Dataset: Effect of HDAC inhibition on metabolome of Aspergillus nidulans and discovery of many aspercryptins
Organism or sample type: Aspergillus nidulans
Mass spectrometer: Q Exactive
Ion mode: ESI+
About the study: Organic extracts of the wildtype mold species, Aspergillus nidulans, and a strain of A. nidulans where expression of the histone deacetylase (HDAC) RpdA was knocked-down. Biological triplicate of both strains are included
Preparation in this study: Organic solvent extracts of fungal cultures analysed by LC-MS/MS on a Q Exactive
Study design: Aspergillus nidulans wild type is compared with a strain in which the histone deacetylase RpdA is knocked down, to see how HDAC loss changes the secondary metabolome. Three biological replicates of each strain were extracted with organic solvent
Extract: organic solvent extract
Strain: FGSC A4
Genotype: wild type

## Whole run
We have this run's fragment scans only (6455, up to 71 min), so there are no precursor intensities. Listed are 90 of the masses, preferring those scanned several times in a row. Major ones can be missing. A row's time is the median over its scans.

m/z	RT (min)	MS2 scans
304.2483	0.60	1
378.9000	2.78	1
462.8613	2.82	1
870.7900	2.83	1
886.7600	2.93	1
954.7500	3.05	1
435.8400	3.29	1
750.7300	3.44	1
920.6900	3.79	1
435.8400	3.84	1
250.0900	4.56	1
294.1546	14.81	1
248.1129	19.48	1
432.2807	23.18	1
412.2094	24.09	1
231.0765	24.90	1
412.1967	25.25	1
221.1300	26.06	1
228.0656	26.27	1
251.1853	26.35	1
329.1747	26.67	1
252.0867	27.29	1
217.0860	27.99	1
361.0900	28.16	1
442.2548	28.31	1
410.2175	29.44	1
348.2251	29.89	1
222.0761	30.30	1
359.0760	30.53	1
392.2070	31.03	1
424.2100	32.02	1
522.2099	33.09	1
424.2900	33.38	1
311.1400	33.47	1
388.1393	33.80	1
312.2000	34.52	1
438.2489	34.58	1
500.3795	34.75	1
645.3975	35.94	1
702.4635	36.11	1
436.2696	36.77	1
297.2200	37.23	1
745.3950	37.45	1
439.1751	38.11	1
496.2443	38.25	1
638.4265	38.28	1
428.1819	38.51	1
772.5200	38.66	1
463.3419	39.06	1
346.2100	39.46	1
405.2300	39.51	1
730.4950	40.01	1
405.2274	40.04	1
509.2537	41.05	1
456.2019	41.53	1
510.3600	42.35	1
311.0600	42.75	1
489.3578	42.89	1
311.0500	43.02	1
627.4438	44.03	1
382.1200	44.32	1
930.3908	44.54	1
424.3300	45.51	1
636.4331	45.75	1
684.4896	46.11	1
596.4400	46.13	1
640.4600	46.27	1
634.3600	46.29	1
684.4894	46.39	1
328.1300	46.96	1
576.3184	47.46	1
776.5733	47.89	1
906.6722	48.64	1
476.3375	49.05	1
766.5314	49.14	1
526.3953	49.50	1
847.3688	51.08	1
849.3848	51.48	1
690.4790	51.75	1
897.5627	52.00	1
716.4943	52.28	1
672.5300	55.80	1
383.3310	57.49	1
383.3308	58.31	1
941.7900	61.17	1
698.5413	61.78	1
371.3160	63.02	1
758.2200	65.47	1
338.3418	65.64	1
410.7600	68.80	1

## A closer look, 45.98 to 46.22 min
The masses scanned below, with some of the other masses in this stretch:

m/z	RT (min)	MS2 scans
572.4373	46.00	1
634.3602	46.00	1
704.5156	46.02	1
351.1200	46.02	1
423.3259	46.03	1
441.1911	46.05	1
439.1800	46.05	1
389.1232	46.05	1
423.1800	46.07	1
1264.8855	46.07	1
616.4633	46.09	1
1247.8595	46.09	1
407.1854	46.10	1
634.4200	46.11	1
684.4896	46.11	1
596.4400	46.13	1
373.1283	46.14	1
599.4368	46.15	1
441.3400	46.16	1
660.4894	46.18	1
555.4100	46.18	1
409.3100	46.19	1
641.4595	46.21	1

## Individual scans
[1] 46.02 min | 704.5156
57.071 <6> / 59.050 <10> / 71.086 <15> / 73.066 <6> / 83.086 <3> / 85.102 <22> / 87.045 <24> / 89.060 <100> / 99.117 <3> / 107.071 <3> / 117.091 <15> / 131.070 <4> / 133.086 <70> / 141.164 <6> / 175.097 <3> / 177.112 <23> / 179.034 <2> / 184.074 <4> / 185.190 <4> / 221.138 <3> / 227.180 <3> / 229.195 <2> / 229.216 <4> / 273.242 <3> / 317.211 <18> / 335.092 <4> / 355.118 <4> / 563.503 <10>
Tentatively CCCCCCCCCCOCCOCCOCCOCCOCCOCCOCCOCCOCCOCCOCCOCCO or a related isomer (C34H70O13, [M+NH4]+).
Peaks: m/z 57.071 C4H9+; m/z 59.050 C3H7O+; m/z 71.086 C5H11+; m/z 73.066 C4H9O+; m/z 85.102 C6H13+; m/z 87.045 C4H7O2+; m/z 89.060 C4H9O2+; m/z 117.091 C6H13O2+; m/z 131.070 C6H11O3+; m/z 133.086 C6H13O3+; m/z 141.164 C10H21+; m/z 177.112 C8H17O4+; m/z 229.216 C14H29O2+; m/z 317.211 C20H29O3+

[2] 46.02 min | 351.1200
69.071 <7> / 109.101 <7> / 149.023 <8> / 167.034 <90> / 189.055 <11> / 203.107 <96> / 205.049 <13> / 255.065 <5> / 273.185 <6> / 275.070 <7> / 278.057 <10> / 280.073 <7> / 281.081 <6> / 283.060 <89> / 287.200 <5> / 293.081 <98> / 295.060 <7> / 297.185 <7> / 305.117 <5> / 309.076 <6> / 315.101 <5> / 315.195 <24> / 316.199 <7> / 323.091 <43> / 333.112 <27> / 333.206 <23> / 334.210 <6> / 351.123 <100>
Low-mass fragments fit 109.101 C8H13+, 69.071 C5H9+. Candidate ion formulas, none certain: C19H20NaO5+ 0.34. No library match.

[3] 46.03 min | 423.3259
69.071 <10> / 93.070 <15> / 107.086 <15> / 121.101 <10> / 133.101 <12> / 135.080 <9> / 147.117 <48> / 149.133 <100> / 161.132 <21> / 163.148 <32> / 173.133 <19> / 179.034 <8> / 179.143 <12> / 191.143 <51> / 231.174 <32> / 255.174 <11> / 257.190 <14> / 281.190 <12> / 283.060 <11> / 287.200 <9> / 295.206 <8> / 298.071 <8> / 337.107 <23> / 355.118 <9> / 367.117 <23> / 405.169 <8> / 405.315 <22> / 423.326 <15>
Ion formula C29H43O2+; adduct and structure open.
Peaks: m/z 69.071 C5H9+; m/z 93.070 C7H9+; m/z 107.086 C8H11+; m/z 121.101 C9H13+; m/z 133.101 C10H13+; m/z 135.080 C9H11O+; m/z 147.117 C11H15+; m/z 149.133 C11H17+; m/z 161.132 C12H17+; m/z 163.148 C12H19+; m/z 173.133 C13H17+; m/z 179.143 C12H19O+; m/z 191.143 C13H19O+; m/z 231.174 C16H23O+; m/z 255.174 C18H23O+; m/z 257.190 C18H25O+; m/z 281.190 C20H25O+; m/z 287.200 C19H27O2+; m/z 295.206 C21H27O+; m/z 405.315 C29H41O+ loss of H2O; m/z 423.326 C29H43O2+ precursor

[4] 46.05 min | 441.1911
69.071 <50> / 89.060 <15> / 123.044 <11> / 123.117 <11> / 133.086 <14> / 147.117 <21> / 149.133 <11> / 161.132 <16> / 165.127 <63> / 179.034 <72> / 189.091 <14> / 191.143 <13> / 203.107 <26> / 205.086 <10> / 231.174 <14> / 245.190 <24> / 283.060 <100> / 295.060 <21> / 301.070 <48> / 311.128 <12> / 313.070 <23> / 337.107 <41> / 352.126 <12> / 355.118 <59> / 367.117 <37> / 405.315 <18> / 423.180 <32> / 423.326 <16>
Likely formula C25H28O7 ([M+H]+, ion C25H29O7+).
Peaks: m/z 69.071 C5H9+; m/z 123.044 C7H7O2+; m/z 123.117 C9H15+; m/z 147.117 C11H15+; m/z 149.133 C11H17+; m/z 161.132 C12H17+; m/z 165.127 C11H17O+; m/z 179.034 C9H7O4+; m/z 189.091 C12H13O2+; m/z 191.143 C13H19O+; m/z 203.107 C13H15O2+; m/z 205.086 C12H13O3+; m/z 231.174 C16H23O+; m/z 245.190 C17H25O+; m/z 283.060 C16H11O5+; m/z 295.060 C17H11O5+; m/z 301.070 C16H13O6+; m/z 311.128 C19H19O4+; m/z 313.070 C17H13O6+; m/z 337.107 C20H17O5+; m/z 355.118 C20H19O6+ loss of C5H10O; m/z 367.117 C21H19O6+ loss of C4H10O; m/z 423.180 C25H27O6+ loss of H2O

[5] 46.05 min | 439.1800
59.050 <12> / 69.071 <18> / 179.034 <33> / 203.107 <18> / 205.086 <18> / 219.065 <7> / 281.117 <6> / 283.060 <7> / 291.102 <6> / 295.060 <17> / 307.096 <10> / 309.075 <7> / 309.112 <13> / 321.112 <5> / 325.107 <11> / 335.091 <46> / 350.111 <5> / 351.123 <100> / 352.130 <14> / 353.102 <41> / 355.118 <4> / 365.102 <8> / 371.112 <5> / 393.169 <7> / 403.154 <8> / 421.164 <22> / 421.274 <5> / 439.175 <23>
Reads as metal adduct ion.

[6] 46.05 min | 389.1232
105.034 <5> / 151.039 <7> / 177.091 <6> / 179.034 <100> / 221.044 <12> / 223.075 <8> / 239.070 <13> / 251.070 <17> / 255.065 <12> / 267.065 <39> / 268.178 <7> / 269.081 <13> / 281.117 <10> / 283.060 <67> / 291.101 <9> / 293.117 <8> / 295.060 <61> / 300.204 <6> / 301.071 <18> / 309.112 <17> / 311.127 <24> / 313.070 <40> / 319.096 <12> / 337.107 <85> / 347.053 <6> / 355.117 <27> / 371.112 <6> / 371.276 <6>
Likely formula C20H20O8 ([M+H]+, ion C20H21O8+).
Peaks: m/z 105.034 C7H5O+; m/z 151.039 C8H7O3+; m/z 177.091 C11H13O2+; m/z 179.034 C9H7O4+; m/z 221.044 C11H9O5+; m/z 223.075 C15H11O2+; m/z 239.070 C15H11O3+; m/z 251.070 C16H11O3+; m/z 255.065 C15H11O4+; m/z 267.065 C16H11O4+; m/z 269.081 C16H13O4+; m/z 281.117 C18H17O3+; m/z 283.060 C16H11O5+; m/z 291.101 C19H15O3+; m/z 293.117 C19H17O3+ loss of CH4O5; m/z 295.060 C17H11O5+; m/z 301.071 C16H13O6+ loss of C4H8O2; m/z 309.112 C19H17O4+ loss of CH4O4; m/z 311.127 C19H19O4+ loss of CH2O4; m/z 313.070 C17H13O6+ loss of C3H8O2; m/z 371.112 C20H19O7+ loss of H2O

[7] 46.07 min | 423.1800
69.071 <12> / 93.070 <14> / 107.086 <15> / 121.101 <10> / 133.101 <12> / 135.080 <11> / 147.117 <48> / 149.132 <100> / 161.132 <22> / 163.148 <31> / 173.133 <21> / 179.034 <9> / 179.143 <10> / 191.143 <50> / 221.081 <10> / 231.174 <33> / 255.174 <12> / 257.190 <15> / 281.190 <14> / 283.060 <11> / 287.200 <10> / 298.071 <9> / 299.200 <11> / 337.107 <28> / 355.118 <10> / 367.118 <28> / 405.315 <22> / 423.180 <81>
Ion formula C25H27O6+; adduct and structure open. This ion alone may not settle the call.
Peaks: m/z 69.071 C5H9+; m/z 93.070 C7H9+; m/z 107.086 C8H11+; m/z 121.101 C9H13+; m/z 133.101 C10H13+; m/z 135.080 C9H11O+; m/z 147.117 C11H15+; m/z 149.132 C11H17+; m/z 161.132 C12H17+; m/z 163.148 C12H19+; m/z 173.133 C13H17+; m/z 179.034 C9H7O4+; m/z 179.143 C12H19O+; m/z 191.143 C13H19O+; m/z 221.081 C12H13O4+; m/z 255.174 C18H23O+; m/z 283.060 C16H11O5+; m/z 337.107 C20H17O5+ loss of C5H10O; m/z 355.118 C20H19O6+ loss of C5H8; m/z 367.118 C21H19O6+ loss of C4H8; m/z 423.180 C25H27O6+ precursor

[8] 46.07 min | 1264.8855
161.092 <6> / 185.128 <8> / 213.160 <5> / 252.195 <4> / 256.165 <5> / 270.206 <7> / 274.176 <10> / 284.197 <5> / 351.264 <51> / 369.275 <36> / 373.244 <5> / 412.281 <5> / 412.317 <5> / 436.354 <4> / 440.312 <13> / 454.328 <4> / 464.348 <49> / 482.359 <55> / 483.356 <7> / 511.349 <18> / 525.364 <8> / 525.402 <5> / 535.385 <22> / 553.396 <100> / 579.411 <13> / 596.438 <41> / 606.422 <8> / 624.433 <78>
Ion formula C64H118N11O14+; adduct and structure open. This ion alone may not settle the call. Some main peaks are unassigned, so the spectrum may be mixed.

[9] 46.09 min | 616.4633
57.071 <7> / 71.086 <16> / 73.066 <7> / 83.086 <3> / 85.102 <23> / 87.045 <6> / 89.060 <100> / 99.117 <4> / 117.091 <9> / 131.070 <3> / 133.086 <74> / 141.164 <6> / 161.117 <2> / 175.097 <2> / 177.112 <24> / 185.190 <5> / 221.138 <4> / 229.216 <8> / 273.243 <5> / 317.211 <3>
Level 3: related to the [M+NH4]+ ion of Polidocanol, CCCCCCCCCCCCOCCOCCOCCOCCOCCOCCOCCOCCOCCO, with +O (+15.9949 Da). So [M+NH4]+ of C30H62O11. Likely change: an extra oxygen (hydroxylated or oxidized form). Treat the relationship as a lead only.
Peaks: m/z 57.071 C4H9+; m/z 71.086 C5H11+; m/z 73.066 C4H9O+; m/z 83.086 C6H11+; m/z 85.102 C6H13+; m/z 87.045 C4H7O2+; m/z 89.060 C4H9O2+; m/z 99.117 C7H15+; m/z 117.091 C6H13O2+; m/z 131.070 C6H11O3+; m/z 133.086 C6H13O3+; m/z 161.117 C8H17O3+; m/z 175.097 C8H15O4+; m/z 177.112 C8H17O4+; m/z 185.190 C12H25O+; m/z 221.138 C10H21O5+; m/z 229.216 C14H29O2+; m/z 273.243 C16H33O3+

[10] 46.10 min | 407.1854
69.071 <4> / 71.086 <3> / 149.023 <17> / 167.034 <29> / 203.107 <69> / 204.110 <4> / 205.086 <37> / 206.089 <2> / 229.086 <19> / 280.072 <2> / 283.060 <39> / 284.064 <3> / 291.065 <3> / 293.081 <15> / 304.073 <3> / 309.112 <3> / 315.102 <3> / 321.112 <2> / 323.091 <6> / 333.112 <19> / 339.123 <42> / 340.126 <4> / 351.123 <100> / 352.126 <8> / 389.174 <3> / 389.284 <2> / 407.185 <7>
Ion formula C25H27O5+; adduct and structure open.
Peaks: m/z 149.023 C8H5O3+; m/z 167.034 C8H7O4+; m/z 203.107 C13H15O2+; m/z 205.086 C12H13O3+; m/z 229.086 C14H13O3+; m/z 283.060 C16H11O5+; m/z 293.081 C18H13O4+; m/z 323.091 C19H15O5+ loss of C6H12; m/z 333.112 C21H17O4+ loss of C4H10O; m/z 339.123 C20H19O5+ loss of C5H8; m/z 351.123 C21H19O5+ loss of C4H8; m/z 407.185 C25H27O5+ precursor

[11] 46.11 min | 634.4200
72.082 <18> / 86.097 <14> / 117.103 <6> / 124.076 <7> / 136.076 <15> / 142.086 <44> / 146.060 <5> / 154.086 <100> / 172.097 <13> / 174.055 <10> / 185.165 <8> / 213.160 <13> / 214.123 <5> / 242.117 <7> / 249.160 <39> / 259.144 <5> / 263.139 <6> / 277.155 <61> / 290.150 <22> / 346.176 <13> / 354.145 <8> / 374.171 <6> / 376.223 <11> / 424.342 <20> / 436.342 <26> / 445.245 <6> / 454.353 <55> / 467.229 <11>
Low-mass fragments fit 117.103 C5H13N2O+, 86.097 C5H12N+, 72.082 C4H10N+. Formula: undetermined. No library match.

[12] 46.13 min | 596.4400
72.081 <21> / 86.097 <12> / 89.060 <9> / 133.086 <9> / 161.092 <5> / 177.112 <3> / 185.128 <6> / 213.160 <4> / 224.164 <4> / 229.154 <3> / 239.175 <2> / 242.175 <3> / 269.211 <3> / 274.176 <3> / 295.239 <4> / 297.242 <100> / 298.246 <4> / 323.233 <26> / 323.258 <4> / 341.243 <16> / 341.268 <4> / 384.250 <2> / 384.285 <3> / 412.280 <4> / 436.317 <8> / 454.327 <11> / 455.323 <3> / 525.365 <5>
Tentative composition C30H62NO10+. This ion alone may not settle the call.
Peaks: m/z 72.081 C4H10N+; m/z 86.097 C5H12N+; m/z 89.060 C4H9O2+; m/z 133.086 C6H13O3+; m/z 224.164 C13H22NO2+; m/z 297.242 C18H33O3+; m/z 323.258 C20H35O3+; m/z 525.365 C26H53O10+ loss of C4H9N

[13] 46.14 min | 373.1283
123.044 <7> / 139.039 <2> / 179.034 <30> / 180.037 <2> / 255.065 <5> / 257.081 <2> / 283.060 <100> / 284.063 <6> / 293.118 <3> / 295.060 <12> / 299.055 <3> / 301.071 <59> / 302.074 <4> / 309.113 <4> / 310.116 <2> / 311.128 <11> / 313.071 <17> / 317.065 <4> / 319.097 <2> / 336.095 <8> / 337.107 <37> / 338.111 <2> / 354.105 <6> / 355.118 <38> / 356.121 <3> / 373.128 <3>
Ion formula C20H21O7+; adduct and structure open.
Peaks: m/z 123.044 C7H7O2+; m/z 179.034 C9H7O4+; m/z 255.065 C15H11O4+; m/z 283.060 C16H11O5+ loss of C4H10O2; m/z 295.060 C17H11O5+; m/z 301.071 C16H13O6+ loss of C4H8O; m/z 311.128 C19H19O4+ loss of CH2O3; m/z 313.071 C17H13O6+ loss of C3H8O; m/z 317.065 C16H13O7+ loss of C4H8; m/z 337.107 C20H17O5+ loss of 2 H2O; m/z 355.118 C20H19O6+ loss of H2O; m/z 373.128 C20H21O7+ precursor

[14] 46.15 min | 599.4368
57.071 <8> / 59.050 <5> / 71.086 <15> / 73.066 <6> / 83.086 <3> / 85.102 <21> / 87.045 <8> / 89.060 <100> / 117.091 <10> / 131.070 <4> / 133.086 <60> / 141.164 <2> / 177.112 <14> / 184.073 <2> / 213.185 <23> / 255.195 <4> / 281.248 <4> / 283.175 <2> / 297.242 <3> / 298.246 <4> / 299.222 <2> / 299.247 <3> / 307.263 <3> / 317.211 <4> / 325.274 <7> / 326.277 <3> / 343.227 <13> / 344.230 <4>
Tentatively CCCCCCCCCCOCCOCCOCCOCCOCCOCCOCCOCCOCCOCCO or a related isomer (C30H62O11, [M+H]+).
Peaks: m/z 57.071 C4H9+; m/z 59.050 C3H7O+; m/z 71.086 C5H11+; m/z 73.066 C4H9O+; m/z 85.102 C6H13+; m/z 87.045 C4H7O2+; m/z 89.060 C4H9O2+; m/z 117.091 C6H13O2+; m/z 133.086 C6H13O3+; m/z 177.112 C8H17O4+; m/z 213.185 C13H25O2+; m/z 281.248 C18H33O2+; m/z 325.274 C20H37O3+

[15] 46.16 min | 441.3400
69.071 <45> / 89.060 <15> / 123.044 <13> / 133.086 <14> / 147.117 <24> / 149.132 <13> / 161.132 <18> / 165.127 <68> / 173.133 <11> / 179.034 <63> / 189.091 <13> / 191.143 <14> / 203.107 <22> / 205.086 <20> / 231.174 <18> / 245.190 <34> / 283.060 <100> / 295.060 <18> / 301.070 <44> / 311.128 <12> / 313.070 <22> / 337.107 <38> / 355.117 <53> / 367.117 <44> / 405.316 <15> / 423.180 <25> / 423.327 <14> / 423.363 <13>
Low-mass fragments fit 173.133 C13H17+, 161.132 C12H17+, 149.132 C11H17+, 147.117 C11H15+, 89.060 C4H9O2+, 69.071 C5H9+. Possible markers: 89.060 (polyethylene glycol unit). Formula: undetermined. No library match.

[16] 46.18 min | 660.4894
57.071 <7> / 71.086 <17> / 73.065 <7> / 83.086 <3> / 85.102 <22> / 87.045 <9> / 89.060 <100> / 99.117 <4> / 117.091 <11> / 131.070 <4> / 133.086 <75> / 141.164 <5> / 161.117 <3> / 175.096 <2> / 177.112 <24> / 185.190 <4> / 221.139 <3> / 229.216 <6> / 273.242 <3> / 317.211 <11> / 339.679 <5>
Tentatively CCCCCCCCCCOCCOCCOCCOCCOCCOCCOCCOCCOCCOCCOCCO or a related isomer (C32H66O12, [M+NH4]+). Class: Organooxygen compounds.
Peaks: m/z 57.071 C4H9+; m/z 71.086 C5H11+; m/z 73.065 C4H9O+; m/z 85.102 C6H13+; m/z 87.045 C4H7O2+; m/z 89.060 C4H9O2+; m/z 117.091 C6H13O2+; m/z 131.070 C6H11O3+; m/z 133.086 C6H13O3+; m/z 141.164 C10H21+; m/z 177.112 C8H17O4+; m/z 185.190 C12H25O+; m/z 229.216 C14H29O2+; m/z 317.211 C20H29O3+

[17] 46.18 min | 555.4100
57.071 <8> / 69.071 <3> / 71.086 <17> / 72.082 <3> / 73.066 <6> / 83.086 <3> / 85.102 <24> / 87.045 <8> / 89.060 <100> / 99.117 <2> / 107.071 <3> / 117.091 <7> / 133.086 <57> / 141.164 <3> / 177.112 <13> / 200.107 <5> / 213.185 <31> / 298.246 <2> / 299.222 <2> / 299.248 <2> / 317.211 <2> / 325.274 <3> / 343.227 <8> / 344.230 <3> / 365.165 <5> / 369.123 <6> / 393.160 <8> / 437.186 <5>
Likely formula C28H58O10 ([M+H]+, ion C28H59O10+). Class: Organooxygen compounds.
Chance of each structure for C28H58O10 [M+H]+: CCCCCCCCCCOCCOCCOCCOCCOCCOCCOCCOCCOCCO 52%; CC(C)CCCCCCCOCCOCCOCCOCCOCCOCCOCCOCCOCCO 6%; none of these 42%
Peaks: m/z 57.071 C4H9+; m/z 71.086 C5H11+; m/z 73.066 C4H9O+; m/z 85.102 C6H13+; m/z 87.045 C4H7O2+; m/z 89.060 C4H9O2+; m/z 117.091 C6H13O2+; m/z 133.086 C6H13O3+; m/z 177.112 C8H17O4+; m/z 213.185 C13H25O2+

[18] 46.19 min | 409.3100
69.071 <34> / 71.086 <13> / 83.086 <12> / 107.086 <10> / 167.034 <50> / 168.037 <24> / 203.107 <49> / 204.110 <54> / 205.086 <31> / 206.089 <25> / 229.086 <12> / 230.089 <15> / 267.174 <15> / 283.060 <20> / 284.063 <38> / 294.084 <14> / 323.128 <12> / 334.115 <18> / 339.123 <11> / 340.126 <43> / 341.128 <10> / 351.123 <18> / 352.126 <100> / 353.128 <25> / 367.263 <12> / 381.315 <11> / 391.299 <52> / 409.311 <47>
Tentative composition C28H41O2+. Some main peaks are unassigned, so the spectrum may be mixed.

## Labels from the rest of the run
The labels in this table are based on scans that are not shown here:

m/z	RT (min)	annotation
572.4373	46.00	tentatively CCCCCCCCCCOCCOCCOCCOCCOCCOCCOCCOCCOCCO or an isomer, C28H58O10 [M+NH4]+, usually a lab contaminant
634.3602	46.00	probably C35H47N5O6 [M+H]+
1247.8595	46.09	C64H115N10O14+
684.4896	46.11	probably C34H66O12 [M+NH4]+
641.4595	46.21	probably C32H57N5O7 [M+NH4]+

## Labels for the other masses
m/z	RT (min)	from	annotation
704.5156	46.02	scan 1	tentatively CCCCCCCCCCOCCOCCOCCOCCOCCOCCOCCOCCOCCOCCOCCOCCO or an isomer, C34H70O13 [M+NH4]+, usually a lab contaminant
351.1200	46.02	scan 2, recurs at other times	unknown (perhaps background, or a peak's tail)
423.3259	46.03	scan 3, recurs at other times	C29H43O2+ (perhaps background, or a peak's tail)
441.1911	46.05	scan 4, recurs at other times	probably C25H28O7 [M+H]+ (perhaps background, or a peak's tail)
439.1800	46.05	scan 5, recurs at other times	probably a metal adduct ion (perhaps background, or a peak's tail)
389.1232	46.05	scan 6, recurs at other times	probably C20H20O8 [M+H]+ (perhaps background, or a peak's tail)
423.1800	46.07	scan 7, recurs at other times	probably C25H27O6+ (perhaps background, or a peak's tail)
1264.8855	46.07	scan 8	probably C64H118N11O14+ (the spectrum may be mixed)
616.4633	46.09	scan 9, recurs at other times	probably C30H62O11 [M+NH4]+ (perhaps background, or a peak's tail)
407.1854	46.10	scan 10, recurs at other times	C25H27O5+ (perhaps background, or a peak's tail)
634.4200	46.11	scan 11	unknown
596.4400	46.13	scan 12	tentatively C30H62NO10+
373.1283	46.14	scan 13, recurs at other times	C20H21O7+ (perhaps background, or a peak's tail)
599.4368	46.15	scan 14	tentatively CCCCCCCCCCOCCOCCOCCOCCOCCOCCOCCOCCOCCOCCO or an isomer, C30H62O11 [M+H]+, usually a lab contaminant
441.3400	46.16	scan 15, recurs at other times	unknown (perhaps background, or a peak's tail)
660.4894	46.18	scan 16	tentatively CCCCCCCCCCOCCOCCOCCOCCOCCOCCOCCOCCOCCOCCOCCO or an isomer, C32H66O12 [M+NH4]+, usually a lab contaminant
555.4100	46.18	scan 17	probably C28H58O10 [M+H]+
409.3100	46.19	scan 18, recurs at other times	tentatively C28H41O2+ (the spectrum may be mixed) (perhaps background, or a peak's tail)